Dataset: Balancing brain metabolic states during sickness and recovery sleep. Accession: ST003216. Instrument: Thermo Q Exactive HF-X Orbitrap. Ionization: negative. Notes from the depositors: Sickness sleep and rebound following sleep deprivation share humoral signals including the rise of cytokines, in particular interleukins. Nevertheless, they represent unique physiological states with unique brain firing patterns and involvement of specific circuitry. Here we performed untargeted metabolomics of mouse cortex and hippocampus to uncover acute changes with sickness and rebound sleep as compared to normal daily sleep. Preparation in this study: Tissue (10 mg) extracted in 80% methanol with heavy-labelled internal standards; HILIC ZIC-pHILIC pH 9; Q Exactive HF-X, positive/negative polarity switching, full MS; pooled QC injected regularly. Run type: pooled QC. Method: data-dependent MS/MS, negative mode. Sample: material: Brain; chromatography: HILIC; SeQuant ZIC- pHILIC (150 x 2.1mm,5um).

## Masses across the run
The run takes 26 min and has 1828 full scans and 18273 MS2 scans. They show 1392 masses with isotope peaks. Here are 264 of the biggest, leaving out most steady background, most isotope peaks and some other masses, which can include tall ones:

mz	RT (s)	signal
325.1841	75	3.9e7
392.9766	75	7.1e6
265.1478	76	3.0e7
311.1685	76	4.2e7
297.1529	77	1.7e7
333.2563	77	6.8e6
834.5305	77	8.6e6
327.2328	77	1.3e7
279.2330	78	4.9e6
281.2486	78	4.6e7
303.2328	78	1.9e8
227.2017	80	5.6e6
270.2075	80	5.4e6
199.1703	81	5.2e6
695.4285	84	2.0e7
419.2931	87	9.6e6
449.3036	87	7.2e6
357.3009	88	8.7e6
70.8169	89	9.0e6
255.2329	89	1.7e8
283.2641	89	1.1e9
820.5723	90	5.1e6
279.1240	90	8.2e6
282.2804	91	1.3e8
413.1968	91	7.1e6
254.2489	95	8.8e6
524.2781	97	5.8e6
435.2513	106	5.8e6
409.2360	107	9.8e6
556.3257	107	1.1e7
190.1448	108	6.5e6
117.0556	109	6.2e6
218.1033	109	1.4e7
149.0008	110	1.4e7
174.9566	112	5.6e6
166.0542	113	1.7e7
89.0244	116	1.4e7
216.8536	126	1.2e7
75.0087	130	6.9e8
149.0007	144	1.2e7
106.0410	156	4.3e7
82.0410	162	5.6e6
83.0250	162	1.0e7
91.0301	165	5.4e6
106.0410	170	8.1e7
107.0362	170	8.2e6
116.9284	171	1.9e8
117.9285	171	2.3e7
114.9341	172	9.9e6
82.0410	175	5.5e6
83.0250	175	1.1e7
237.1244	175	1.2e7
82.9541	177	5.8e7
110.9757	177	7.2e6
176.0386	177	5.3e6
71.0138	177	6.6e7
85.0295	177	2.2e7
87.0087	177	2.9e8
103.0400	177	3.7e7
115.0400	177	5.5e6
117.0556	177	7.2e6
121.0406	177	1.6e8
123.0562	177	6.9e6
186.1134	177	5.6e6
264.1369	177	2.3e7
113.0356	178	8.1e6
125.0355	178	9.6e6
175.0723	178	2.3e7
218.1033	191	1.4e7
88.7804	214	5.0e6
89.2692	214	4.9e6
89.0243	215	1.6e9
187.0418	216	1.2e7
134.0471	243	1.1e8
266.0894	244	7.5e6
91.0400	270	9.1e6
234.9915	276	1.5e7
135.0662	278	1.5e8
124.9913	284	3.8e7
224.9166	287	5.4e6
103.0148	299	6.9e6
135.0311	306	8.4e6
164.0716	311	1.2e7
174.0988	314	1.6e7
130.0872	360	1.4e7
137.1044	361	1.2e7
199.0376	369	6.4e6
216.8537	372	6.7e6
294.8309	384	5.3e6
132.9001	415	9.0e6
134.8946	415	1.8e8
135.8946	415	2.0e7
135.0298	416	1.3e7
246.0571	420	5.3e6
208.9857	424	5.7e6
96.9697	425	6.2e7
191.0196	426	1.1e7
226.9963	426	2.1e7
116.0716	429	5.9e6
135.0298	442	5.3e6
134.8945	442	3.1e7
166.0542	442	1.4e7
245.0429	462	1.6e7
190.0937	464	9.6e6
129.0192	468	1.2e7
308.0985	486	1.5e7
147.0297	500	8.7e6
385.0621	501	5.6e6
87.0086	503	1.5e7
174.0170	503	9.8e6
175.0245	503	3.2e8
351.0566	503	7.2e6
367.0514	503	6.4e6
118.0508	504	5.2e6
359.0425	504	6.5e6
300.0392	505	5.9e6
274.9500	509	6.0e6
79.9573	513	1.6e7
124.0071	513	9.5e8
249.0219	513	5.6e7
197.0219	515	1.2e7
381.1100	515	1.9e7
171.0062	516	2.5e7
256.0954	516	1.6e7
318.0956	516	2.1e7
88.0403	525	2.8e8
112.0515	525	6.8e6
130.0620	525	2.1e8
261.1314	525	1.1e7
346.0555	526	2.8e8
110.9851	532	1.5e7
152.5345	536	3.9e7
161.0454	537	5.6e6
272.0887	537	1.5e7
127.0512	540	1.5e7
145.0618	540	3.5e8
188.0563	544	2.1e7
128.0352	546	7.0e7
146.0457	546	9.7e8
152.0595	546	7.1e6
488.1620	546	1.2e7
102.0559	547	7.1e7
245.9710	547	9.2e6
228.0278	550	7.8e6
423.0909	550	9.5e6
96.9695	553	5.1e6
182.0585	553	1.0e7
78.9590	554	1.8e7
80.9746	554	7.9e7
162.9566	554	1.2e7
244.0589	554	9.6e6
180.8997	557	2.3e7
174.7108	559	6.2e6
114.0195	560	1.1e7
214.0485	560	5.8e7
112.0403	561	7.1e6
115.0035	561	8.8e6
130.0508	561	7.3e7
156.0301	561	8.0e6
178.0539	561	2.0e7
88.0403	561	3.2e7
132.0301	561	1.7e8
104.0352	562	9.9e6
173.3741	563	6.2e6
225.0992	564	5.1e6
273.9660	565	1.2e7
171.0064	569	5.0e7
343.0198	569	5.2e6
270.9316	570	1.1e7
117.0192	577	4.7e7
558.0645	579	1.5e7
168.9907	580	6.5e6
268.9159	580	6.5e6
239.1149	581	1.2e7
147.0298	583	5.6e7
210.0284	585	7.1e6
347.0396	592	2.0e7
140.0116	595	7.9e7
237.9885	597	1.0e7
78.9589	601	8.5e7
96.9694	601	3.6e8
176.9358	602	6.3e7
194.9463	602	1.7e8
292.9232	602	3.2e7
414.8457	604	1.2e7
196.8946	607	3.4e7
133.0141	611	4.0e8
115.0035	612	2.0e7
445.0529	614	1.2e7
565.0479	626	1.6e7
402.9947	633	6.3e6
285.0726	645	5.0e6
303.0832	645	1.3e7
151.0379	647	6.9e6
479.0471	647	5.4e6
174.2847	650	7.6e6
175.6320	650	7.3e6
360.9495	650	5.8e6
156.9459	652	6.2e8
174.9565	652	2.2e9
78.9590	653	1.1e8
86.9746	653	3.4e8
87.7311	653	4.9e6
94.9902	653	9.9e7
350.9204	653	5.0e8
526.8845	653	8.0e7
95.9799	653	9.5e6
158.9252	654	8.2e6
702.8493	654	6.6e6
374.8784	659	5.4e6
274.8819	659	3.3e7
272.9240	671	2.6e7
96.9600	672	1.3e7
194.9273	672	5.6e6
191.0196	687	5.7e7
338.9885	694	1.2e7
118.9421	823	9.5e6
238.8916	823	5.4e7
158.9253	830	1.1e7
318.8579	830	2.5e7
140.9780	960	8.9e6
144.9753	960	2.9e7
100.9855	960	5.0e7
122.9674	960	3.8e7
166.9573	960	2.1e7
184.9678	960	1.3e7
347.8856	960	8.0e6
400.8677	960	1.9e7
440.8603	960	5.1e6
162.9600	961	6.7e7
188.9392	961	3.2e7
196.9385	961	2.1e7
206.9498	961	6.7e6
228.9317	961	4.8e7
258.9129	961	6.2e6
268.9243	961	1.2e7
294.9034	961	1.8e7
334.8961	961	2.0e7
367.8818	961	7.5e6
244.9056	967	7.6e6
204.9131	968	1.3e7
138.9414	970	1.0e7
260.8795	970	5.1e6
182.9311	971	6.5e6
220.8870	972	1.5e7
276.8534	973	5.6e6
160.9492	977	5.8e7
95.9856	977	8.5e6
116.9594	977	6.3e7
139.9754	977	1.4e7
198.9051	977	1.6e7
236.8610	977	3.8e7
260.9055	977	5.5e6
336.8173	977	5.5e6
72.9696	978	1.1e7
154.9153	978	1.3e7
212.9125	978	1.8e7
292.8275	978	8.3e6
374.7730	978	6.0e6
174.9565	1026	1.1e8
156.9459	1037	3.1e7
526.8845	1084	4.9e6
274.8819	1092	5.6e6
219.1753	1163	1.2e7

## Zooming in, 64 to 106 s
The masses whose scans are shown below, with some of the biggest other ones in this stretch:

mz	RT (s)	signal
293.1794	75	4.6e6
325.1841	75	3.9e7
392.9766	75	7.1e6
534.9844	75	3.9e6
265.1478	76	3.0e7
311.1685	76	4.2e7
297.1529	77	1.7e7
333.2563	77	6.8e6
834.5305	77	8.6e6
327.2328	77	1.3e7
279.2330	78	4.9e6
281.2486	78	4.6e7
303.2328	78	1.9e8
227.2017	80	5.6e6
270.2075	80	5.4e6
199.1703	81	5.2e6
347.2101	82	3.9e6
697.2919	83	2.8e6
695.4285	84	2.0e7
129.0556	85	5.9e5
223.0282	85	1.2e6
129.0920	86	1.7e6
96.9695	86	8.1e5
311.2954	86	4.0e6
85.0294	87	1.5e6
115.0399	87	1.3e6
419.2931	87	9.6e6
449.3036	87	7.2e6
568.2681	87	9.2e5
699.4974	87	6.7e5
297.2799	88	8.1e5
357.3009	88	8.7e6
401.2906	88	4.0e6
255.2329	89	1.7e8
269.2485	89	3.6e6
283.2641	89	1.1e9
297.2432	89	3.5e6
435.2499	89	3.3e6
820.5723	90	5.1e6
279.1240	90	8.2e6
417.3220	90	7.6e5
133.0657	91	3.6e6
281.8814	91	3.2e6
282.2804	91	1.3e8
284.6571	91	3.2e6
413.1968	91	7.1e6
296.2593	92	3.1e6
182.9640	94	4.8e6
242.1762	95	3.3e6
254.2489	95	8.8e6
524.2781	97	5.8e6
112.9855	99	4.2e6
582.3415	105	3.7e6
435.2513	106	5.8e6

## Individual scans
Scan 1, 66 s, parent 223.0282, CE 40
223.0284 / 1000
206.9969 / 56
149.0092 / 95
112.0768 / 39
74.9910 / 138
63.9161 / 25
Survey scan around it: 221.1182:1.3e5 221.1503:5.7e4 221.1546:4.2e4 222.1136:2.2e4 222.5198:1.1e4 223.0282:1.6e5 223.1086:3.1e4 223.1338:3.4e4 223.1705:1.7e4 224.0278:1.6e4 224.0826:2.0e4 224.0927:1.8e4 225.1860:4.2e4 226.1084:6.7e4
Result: Candidate ion formulas, none certain: C7H11O6S- 0.68. Top candidate: [M-H]- of C7H12O6S. If C7H11O6S-: peaks explained: 206.9969 C6H7O6S-, 149.0092 C4H5O6-, 74.9910 C2H3OS-. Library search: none.

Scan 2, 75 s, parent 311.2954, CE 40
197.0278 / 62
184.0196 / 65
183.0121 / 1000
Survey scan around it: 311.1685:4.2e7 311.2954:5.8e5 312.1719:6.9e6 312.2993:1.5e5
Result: Ion formula probably C20H39O2-. The spectrum may be mixed.

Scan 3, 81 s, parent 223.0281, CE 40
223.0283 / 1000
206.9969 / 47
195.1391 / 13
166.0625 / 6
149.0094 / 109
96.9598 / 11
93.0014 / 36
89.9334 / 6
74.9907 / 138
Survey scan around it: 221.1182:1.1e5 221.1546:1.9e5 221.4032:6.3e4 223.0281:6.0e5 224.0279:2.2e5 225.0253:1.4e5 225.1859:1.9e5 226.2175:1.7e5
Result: The ion is best explained as C7H11O6S-.
Fragment ions: 74.9907 C2H3OS-; 93.0014 C2H5O2S-; 96.9598 HO4S-; 149.0094 C4H5O6- (loss of C3H6S); 206.9969 C6H7O6S- (loss of CH4); 223.0283 precursor

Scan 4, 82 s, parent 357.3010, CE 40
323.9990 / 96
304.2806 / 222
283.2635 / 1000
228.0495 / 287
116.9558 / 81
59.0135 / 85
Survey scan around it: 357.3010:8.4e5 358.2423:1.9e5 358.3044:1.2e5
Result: Ion formula C21H41O4-; adduct and structure open. Estimated probability 1.00.
Fragment ions: 59.0135 C2H3O2-; 283.2635 C18H35O2- (loss of C3H6O2)

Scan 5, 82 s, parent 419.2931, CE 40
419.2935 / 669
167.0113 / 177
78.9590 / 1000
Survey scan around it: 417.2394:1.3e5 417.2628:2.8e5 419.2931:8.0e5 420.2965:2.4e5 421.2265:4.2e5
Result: Candidate ion formulas, none certain: C22H44O5P- 0.56. Top candidate: [M-H]- of C22H45O5P. If C22H44O5P-: assigned ions: 167.0113 C4H8O5P-, 78.9590 O3P-. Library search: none.

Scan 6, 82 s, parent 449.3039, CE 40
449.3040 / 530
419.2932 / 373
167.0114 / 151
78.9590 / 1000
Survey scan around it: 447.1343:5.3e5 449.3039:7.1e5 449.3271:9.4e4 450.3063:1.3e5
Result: Ion C23H46O6P-, likely [M-H]- of C23H47O6P; structure open. Estimated probability 0.74.
Possible structures for C23H47O6P [M-H]- (probability): CCCCCCCCCCCCCCCCCCOP1(=O)OCC(CO)(CO)CO1 (in silico) (0.10); not listed (0.90)
Fragment ions: 78.9590 O3P-; 167.0114 C4H8O5P-; 419.2932 C22H44O5P- (loss of CH2O); 449.3040 precursor

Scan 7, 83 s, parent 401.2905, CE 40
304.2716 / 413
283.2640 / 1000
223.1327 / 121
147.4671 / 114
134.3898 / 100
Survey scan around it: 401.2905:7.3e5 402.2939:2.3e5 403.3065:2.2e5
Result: Ion C22H41O6-, likely [M-H]- of C22H42O6; structure open. Estimated probability 0.79.
Possible structures for C21H40O4 [M+HCOO]- (probability): FAHFA 18:0/3:0, CCCCCCCCCCCCCCCCCC(=O)OC(C)C(=O)O (0.14); not listed (0.86)
Fragment ions: 283.2640 C18H35O2-

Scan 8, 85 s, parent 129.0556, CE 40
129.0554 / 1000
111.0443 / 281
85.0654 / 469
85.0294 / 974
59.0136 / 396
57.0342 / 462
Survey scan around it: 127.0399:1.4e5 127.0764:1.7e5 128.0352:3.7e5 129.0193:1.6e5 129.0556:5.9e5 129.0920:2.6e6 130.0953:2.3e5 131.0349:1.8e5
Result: Ion formula C6H9O3-; adduct and structure open. Estimated probability 1.00.
Fragment ions: 57.0342 C3H5O- (loss of C3H4O2); 59.0136 C2H3O2- (loss of C4H6O); 85.0294 C4H5O2- (loss of C2H4O); 85.0654 C5H9O- (loss of CO2); 111.0443 C6H7O2- (loss of H2O); 129.0554 precursor

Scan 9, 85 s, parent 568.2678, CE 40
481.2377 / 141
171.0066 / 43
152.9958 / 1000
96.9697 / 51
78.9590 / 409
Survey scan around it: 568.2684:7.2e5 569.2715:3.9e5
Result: Tentatively the lipid LPS 22:6 (C28H44NO9P, [M-H]-). Estimated probability 0.55.
Fragment ions: 78.9590 O3P-; 96.9697 H2O4P-; 152.9958 C3H6O5P-; 171.0066 C3H8O6P-

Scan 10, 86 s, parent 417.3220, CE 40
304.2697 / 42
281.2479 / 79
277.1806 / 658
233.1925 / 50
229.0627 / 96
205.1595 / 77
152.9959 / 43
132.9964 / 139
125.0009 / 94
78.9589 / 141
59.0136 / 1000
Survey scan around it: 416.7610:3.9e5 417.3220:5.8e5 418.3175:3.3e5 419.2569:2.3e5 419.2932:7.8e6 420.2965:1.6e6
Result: Tentatively the lipid MG 18:0 (C21H42O4, [M+CH3COO]-). Another ion of the same compound would help confirm this. Estimated probability 0.57.
Fragment ions: 59.0136 C2H3O2-; 205.1595 C14H21O-; 281.2479 C18H33O2-

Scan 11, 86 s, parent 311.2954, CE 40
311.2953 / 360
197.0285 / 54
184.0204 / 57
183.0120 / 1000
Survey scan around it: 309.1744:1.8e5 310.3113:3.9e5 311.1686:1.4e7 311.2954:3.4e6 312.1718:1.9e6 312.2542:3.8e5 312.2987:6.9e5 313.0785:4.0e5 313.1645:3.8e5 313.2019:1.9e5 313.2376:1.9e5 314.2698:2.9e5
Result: Ion formula probably C20H39O2-. The spectrum may be mixed.

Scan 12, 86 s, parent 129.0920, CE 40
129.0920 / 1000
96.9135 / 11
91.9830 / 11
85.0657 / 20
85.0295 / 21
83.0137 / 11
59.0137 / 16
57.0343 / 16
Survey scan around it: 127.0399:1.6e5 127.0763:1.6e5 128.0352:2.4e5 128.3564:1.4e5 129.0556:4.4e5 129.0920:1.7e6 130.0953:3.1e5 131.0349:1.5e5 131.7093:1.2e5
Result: Ion C7H13O2-, likely [M-H]- of C7H14O2; structure open. Estimated probability 0.96. Likely class: Fatty Acyls.
Possible structures for C7H14O2 [M-H]- (probability): 2,2-Dimethylpentanoic acid, CCCC(C)(C)C(=O)O (0.16); 2-Ethyl-2-methylbutanoic acid, CCC(C)(CC)C(=O)O (0.09); 3,4-dimethyl valeric acid, CC(C)C(C)CC(=O)O (0.07); CCCC(C)CC(=O)O (0.05); 2,2,3-trimethylbutanoic acid, CC(C)C(C)(C)C(=O)O (0.05); not listed (0.58)
Fragment ions: 57.0343 C3H5O- (loss of C4H8O); 59.0137 C2H3O2- (loss of C5H10); 85.0295 C4H5O2- (loss of C3H8); 85.0657 C5H9O- (loss of C2H4O); 129.0920 precursor

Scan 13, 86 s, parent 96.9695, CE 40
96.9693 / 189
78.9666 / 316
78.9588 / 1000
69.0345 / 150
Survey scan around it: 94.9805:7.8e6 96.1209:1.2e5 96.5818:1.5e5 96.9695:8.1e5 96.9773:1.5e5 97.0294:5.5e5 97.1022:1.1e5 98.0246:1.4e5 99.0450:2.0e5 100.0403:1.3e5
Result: Neutral losses: H2O to 78.9588. No formula scored well. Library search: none. The spectrum may be mixed.

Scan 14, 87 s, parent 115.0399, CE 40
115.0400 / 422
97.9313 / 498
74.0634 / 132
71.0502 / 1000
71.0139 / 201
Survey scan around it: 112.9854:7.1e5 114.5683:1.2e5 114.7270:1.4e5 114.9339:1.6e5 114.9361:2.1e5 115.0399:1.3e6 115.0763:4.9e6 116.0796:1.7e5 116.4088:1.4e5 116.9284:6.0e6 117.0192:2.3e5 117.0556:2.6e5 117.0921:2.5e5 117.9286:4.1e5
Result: Ion C5H7O3-, likely [M-H]- of C5H8O3; structure open. Estimated probability 0.98.
Possible structures for C5H8O3 [M-H]- (probability): Levulinic acid, CC(=O)CCC(=O)O (0.21); 3-Oxopentanoic acid, CCC(=O)CC(=O)O (0.06); 5-oxopentanoate, O=CCCCC(=O)O (0.05); not listed (0.68)
Fragment ions: 71.0139 C3H3O2- (loss of C2H4O); 71.0502 C4H7O- (loss of CO2); 115.0400 precursor

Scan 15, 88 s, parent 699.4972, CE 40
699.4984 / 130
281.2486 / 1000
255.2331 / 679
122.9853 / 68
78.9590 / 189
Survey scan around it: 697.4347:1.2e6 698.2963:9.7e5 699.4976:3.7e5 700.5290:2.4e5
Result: Ion C39H72O8P-, likely [M-H]- of C39H73O8P; structure open. Estimated probability 0.91. Likely class: Glycerophospholipids.
Fragment ions: 78.9590 O3P-; 122.9853 C2H4O4P-; 255.2331 C16H31O2-; 281.2486 C18H33O2-; 699.4984 precursor

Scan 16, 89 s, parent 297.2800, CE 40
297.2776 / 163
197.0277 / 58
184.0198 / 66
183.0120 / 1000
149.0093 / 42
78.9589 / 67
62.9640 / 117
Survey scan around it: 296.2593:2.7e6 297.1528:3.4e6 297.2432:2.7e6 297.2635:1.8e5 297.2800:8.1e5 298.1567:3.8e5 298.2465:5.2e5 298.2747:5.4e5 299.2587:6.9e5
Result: Ion formula probably C19H37O2-. Another ion of the same compound would help confirm this. The spectrum may be mixed.

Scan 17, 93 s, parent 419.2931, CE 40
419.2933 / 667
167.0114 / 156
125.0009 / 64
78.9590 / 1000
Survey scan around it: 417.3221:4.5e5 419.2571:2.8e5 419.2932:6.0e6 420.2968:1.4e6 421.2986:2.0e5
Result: Elutes with scan 6, whose fragments include this mass, so it may be a piece formed before the scan. Without that clue: Candidate ion formulas, none certain: C22H44O5P- 0.74. Top candidate: [M-H]- of C22H45O5P. If C22H44O5P-: assigned product ions: 167.0114 C4H8O5P-, 125.0009 C2H6O4P-, 78.9590 O3P-. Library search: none.

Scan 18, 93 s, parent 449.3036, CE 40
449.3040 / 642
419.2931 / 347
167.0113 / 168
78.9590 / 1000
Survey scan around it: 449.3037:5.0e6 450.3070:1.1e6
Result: Ion C23H46O6P-, likely [M-H]- of C23H47O6P; structure open. Estimated probability 0.74.
Possible structures for C23H47O6P [M-H]- (probability): CCCCCCCCCCCCCCCCCCOP1(=O)OCC(CO)(CO)CO1 (in silico) (0.10); not listed (0.90)
Fragment ions: 78.9590 O3P-; 167.0113 C4H8O5P-; 419.2931 C22H44O5P- (loss of CH2O); 449.3040 precursor

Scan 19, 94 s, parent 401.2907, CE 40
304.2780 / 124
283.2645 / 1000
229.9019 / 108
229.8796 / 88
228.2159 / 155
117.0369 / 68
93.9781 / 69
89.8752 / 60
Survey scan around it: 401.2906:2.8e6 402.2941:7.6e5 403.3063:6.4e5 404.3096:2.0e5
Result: Ion formula probably C22H41O6-. Estimated probability 0.89.
Possible structures for C21H40O4 [M+HCOO]- (probability): FAHFA 18:0/3:0, CCCCCCCCCCCCCCCCCC(=O)OC(C)C(=O)O (0.11); not listed (0.89)
Fragment ions: 283.2645 C18H35O2-

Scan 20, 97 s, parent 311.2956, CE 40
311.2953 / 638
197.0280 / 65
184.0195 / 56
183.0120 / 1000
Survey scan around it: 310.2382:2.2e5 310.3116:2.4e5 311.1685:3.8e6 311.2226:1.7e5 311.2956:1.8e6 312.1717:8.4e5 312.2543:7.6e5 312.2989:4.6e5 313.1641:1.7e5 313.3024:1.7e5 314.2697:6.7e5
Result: Ion formula probably C20H39O2-. The spectrum may be mixed.

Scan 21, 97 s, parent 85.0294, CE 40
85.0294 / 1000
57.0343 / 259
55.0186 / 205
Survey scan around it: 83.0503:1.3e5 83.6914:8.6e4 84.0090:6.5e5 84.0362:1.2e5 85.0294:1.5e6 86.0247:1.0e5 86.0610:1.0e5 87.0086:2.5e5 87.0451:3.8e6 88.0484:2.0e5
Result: Ion C4H5O2-, likely [M-H]- of C4H6O2; structure open. Estimated probability 0.99.
Possible structures for C4H6O2 [M-H]- (probability): Methacrylic acid, C=C(C)C(=O)O (0.33); Crotonic acid, CC=CC(=O)O (0.14); not listed (0.53)
Fragment ions: 55.0186 C3H3O- (loss of CH2O); 57.0343 C3H5O- (loss of CO); 85.0294 precursor

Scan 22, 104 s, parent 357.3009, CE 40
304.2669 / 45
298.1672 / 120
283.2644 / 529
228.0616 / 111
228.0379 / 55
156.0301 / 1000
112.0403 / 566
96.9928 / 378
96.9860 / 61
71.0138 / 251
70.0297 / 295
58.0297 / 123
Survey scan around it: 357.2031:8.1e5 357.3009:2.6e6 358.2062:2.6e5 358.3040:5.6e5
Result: This mass peaks at the same time as that of scan 10, and the two masses fit one molecule, C21H42O4, as [M+CH3COO]- there and [M-H]- here. So this ion is probably C21H41O4-.

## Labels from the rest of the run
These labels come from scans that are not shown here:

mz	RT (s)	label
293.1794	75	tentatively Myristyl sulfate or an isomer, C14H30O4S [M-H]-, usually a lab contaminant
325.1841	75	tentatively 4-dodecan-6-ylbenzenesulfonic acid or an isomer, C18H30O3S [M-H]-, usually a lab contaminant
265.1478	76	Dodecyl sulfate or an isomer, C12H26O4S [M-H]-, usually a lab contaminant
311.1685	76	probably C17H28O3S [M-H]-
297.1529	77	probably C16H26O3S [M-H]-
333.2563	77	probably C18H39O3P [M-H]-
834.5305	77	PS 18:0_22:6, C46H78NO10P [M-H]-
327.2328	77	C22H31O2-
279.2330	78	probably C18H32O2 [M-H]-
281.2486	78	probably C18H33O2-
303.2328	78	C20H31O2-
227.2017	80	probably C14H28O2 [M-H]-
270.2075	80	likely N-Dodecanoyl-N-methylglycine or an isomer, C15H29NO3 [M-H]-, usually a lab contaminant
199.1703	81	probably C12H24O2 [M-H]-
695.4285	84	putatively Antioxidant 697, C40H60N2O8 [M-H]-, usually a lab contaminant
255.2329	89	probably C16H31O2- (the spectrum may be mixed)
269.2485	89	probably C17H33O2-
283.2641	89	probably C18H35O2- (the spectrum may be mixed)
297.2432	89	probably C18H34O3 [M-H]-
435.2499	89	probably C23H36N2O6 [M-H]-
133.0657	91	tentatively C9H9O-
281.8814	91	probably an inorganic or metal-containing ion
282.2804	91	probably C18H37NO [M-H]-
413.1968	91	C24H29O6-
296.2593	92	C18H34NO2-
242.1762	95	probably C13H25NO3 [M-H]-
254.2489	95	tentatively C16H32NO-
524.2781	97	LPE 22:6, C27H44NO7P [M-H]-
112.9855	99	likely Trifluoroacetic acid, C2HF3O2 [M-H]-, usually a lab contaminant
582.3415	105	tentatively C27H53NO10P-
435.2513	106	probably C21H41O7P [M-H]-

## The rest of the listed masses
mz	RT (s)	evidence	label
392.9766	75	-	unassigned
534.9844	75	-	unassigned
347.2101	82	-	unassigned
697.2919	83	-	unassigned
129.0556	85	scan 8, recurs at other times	C6H9O3- (perhaps background, or a peak's tail)
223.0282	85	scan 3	C7H11O6S-
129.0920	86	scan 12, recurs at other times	probably C7H14O2 [M-H]- (perhaps background, or a peak's tail)
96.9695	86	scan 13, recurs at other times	unassigned (perhaps background, or a peak's tail)
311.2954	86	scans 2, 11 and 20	tentatively C20H39O2- (the spectrum may be mixed)
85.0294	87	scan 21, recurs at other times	probably C4H6O2 [M-H]- (perhaps background, or a peak's tail)
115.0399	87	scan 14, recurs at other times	probably C5H8O3 [M-H]- (perhaps background, or a peak's tail)
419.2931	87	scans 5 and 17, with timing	probably an in-source fragment of the molecule that gives 449.3036 (C23H47O6P)
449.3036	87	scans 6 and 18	probably C23H47O6P [M-H]-
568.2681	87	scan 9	tentatively LPS 22:6, C28H44NO9P [M-H]-
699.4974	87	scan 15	probably C39H73O8P [M-H]-
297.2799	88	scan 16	tentatively C19H37O2- (the spectrum may be mixed)
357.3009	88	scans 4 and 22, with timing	probably [M-H]- of the molecule that gives 417.3220 (tentatively MG 18:0)
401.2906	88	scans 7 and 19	probably C22H42O6 [M-H]-
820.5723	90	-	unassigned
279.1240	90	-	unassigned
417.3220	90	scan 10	tentatively MG 18:0, C21H42O4 [M+CH3COO]-
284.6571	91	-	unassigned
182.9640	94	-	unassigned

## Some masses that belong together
- At 87 s, 2 masses probably come from one molecule, C23H47O6P: 449.3036 [M-H]- and 419.2931 fragment.
- At 90 s, 2 masses probably come from one molecule, tentatively MG 18:0 (C21H42O4): 417.3220 [M+CH3COO]- and 357.3009 [M-H]-.